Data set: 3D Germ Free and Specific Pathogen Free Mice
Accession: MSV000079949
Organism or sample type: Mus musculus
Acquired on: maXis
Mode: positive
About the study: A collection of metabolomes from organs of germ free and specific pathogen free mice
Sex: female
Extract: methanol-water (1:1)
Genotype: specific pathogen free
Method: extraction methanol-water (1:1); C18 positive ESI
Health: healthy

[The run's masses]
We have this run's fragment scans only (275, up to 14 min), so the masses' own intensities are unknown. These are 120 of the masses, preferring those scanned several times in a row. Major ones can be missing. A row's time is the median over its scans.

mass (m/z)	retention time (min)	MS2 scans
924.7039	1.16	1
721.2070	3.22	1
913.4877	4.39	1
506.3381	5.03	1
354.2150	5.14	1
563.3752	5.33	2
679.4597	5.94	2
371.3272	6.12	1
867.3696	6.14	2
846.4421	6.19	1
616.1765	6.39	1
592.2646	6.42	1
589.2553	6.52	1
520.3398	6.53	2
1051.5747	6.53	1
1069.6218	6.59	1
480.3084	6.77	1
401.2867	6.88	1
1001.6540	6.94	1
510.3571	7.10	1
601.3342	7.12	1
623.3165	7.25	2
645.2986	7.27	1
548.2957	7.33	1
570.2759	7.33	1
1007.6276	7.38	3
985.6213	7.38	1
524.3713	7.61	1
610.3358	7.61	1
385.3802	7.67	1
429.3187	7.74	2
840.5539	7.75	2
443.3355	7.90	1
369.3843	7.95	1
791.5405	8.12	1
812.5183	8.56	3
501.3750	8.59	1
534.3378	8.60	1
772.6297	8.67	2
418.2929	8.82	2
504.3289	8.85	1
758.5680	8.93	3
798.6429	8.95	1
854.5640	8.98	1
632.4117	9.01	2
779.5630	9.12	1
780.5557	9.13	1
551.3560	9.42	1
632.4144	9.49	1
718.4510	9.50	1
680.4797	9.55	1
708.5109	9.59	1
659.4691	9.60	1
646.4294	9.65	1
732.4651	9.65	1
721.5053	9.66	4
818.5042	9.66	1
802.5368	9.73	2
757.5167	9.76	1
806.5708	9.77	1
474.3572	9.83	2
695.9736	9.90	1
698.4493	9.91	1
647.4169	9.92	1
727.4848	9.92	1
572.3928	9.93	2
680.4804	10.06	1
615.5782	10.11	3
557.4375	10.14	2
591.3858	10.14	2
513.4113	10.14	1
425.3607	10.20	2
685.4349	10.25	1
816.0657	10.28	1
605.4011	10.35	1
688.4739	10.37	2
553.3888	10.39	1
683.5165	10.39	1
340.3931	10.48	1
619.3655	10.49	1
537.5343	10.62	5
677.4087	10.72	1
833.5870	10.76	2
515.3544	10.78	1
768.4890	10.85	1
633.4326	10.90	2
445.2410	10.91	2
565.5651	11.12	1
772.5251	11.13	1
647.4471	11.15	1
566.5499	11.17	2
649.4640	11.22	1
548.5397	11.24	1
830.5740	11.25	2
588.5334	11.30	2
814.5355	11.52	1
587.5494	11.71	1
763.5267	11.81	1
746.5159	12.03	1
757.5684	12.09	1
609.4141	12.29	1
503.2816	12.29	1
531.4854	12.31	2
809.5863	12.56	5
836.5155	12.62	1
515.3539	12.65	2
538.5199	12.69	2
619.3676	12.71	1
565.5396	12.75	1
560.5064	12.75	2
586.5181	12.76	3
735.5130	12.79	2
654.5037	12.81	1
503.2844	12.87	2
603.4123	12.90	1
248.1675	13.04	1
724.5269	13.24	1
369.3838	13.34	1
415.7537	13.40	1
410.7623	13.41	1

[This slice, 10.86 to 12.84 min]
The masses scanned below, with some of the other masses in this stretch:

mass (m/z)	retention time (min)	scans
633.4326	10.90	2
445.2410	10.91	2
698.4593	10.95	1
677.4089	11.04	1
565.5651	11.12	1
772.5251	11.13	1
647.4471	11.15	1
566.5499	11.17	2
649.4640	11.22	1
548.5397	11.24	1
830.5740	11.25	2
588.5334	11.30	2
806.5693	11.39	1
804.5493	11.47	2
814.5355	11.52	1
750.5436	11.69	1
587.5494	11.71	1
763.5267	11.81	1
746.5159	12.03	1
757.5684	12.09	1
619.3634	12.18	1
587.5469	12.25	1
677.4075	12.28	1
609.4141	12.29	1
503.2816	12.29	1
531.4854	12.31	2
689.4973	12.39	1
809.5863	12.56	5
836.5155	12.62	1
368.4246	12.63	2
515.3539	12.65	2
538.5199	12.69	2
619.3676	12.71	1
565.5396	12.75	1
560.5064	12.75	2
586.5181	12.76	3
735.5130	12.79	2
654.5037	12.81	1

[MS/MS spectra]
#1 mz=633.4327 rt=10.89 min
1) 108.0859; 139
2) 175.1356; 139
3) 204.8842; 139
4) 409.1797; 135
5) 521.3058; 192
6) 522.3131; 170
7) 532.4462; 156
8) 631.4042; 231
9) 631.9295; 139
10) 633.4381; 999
Best ion formula, uncertain: C35H62NaO8+. This scan alone may not settle the call.

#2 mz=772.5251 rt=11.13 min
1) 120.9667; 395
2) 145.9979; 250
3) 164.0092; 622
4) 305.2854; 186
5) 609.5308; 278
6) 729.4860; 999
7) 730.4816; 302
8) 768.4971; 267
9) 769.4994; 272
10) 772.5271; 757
Best ion formula, uncertain: C43H76NNaO7P+. Estimated probability 0.57.
Peak assignments:
- 145.9979 C2H6NNaO3P+
- 164.0092 C2H8NNaO4P+
- 305.2854 C21H37O+
- 729.4860 C41H71NaO7P+ (C2H5N lost)
- 730.4816 C40H70NNaO7P+ (C3H6 lost)
- 772.5271 precursor

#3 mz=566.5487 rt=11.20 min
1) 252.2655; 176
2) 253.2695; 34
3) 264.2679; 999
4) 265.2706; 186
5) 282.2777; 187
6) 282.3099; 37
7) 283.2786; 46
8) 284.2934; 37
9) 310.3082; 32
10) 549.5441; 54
Fragments are those of a ceramide. Mass fits Cer 18:1;O2/18:0, C36H71NO3, as [M+H]+. Double-bond positions are not determined.
Peak assignments:
- 264.2679 C18H34N+
- 282.2777 C18H36NO+

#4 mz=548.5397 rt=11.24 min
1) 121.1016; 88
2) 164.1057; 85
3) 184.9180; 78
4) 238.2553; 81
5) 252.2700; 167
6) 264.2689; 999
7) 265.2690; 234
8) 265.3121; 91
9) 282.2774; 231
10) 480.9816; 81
Appears at about the same time as scan 3, and together they fit one molecule, C36H71NO3, as [M+H]+ there and [M+H-H2O]+ here. The fragments point to ceramide: Cer 18:1;O2/18:0, C36H71NO3, [M+H-H2O]+.
Peak assignments:
- 121.1016 C9H13+
- 252.2700 C17H34N+
- 264.2689 C18H34N+
- 282.2774 C18H36NO+

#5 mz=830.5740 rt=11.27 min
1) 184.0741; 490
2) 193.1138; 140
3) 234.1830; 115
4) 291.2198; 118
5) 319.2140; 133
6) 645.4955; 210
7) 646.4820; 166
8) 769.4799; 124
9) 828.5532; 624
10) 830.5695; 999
Formula: undetermined. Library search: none.

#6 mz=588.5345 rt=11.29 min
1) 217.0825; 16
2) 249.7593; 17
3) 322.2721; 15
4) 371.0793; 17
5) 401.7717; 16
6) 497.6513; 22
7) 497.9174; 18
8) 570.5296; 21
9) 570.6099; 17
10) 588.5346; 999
Best ion formula, uncertain: C36H71NNaO3+. This ion alone may not settle the call.

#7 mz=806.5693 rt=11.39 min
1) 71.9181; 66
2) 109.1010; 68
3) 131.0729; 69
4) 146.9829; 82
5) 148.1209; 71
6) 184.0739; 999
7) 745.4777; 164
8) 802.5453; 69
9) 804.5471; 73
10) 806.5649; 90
Probably PC 38:6, C46H80NO8P, as [M+H]+. Estimated probability 0.81.
Peak assignments:
- 109.1010 C8H13+
- 184.0739 C5H15NO4P+
- 806.5649 precursor

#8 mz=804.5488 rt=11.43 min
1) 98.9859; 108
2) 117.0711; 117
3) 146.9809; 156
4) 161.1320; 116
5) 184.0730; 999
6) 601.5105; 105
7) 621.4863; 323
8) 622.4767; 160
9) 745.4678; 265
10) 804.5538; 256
Probably PC 38:7, C46H78NO8P, as [M+H]+. This scan alone may not settle the call. Estimated probability 0.80.
Peak assignments:
- 161.1320 C12H17+
- 184.0730 C5H15NO4P+
- 804.5538 precursor

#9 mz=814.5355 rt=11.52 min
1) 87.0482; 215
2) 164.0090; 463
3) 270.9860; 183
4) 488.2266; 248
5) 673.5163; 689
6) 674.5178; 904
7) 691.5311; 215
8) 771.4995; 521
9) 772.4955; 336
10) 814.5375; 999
A weak lead: PE 40:6, C45H78NO8P, [M+Na]+. Estimated probability 0.57.
Peak assignments:
- 164.0090 C2H8NNaO4P+
- 673.5163 C43H70NaO4+
- 674.5178 C44H68NO4+
- 814.5375 precursor

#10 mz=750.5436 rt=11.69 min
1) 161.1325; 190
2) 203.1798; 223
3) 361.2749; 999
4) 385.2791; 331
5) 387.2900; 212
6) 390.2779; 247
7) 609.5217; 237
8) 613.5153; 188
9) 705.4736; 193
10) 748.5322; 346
Likely formula C43H76NO7P ([M+H]+, ion C43H77NO7P+). Estimated probability 0.85. Likely class: Glycerophospholipids.
Peak assignments:
- 161.1325 C12H17+
- 203.1798 C15H23+
- 361.2749 C23H37O3+
- 387.2900 C25H39O3+
- 613.5153 C40H69O4+

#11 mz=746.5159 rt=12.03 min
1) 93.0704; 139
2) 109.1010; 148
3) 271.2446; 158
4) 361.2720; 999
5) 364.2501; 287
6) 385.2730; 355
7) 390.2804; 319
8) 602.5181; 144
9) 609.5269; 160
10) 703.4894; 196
Fragments with one fitting formula: 109.1010 C8H13+, 93.0704 C7H9+. Formula: undetermined. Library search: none.

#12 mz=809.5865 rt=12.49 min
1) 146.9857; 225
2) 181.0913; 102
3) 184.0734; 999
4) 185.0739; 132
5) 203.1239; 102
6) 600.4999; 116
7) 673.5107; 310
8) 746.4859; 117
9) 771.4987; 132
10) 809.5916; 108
Formula: undetermined. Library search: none.

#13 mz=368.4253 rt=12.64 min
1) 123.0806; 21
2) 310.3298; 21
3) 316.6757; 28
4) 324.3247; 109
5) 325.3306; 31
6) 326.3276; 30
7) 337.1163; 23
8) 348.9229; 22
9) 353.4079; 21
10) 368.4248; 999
Best ion formula, uncertain: C25H54N+. This scan alone may not settle the call.

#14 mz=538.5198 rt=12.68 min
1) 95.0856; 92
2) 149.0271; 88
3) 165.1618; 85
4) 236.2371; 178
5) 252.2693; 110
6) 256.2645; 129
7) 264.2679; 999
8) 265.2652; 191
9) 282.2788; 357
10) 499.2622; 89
The fragments point to ceramide: Cer 18:1;O2/16:0, C34H67NO3, [M+H]+.
Peak assignments:
- 95.0856 C7H11+
- 236.2371 C16H30N+
- 252.2693 C17H34N+
- 256.2645 C16H34NO+
- 264.2679 C18H34N+
- 282.2788 C18H36NO+

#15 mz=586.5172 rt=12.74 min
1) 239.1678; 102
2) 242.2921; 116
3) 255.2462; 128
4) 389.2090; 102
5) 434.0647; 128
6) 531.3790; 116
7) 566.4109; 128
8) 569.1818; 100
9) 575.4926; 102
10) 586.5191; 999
Best ion formula, uncertain: C36H69NNaO3+. This ion alone may not settle the call.

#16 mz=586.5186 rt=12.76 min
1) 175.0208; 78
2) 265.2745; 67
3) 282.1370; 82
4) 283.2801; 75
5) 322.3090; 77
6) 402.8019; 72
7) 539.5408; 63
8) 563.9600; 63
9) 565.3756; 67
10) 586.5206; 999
Best ion formula, uncertain: C36H69NNaO3+. This ion alone may not settle the call.

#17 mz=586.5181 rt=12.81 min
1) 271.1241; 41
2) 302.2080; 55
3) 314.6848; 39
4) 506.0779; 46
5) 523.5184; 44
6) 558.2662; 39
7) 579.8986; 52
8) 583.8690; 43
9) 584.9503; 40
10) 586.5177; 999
Best ion formula, uncertain: C36H69NNaO3+. This ion alone may not settle the call.

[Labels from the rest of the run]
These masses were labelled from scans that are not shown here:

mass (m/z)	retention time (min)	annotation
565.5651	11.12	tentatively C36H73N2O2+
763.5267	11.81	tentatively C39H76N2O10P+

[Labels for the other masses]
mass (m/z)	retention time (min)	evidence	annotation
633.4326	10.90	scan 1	tentatively C35H62NaO8+
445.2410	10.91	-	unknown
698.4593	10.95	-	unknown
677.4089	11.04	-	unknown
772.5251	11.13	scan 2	tentatively C43H76NNaO7P+
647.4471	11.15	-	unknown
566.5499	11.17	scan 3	Cer 18:1;O2/18:0, C36H71NO3 [M+H]+
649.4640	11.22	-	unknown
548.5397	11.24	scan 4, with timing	probably [M+H-H2O]+ of the molecule that gives 566.5499 (Cer 18:1;O2/18:0)
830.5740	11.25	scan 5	unknown
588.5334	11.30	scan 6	tentatively C36H71NNaO3+
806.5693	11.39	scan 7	likely PC 38:6, C46H80NO8P [M+H]+
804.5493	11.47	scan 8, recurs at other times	likely PC 38:7, C46H78NO8P [M+H]+ (perhaps background, or a peak's tail)
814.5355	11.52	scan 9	tentatively PE 40:6, C45H78NO8P [M+Na]+
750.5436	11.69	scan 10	probably C43H76NO7P [M+H]+
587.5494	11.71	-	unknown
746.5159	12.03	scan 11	unknown
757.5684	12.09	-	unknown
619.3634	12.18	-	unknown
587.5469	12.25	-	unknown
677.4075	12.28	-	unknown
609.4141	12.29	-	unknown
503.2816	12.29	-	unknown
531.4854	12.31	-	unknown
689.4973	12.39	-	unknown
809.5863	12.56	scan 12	unknown
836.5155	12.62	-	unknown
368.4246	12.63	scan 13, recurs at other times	tentatively C25H54N+ (perhaps background, or a peak's tail)
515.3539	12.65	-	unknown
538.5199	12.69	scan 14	Cer 18:1;O2/16:0, C34H67NO3 [M+H]+
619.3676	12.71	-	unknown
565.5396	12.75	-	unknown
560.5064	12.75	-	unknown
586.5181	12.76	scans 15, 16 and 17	tentatively C36H69NNaO3+
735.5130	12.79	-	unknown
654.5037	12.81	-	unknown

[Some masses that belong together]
- At 11.17 min, 2 masses probably come from one molecule, Cer 18:1;O2/18:0 (C36H71NO3): 566.5499 [M+H]+ and 548.5397 [M+H-H2O]+.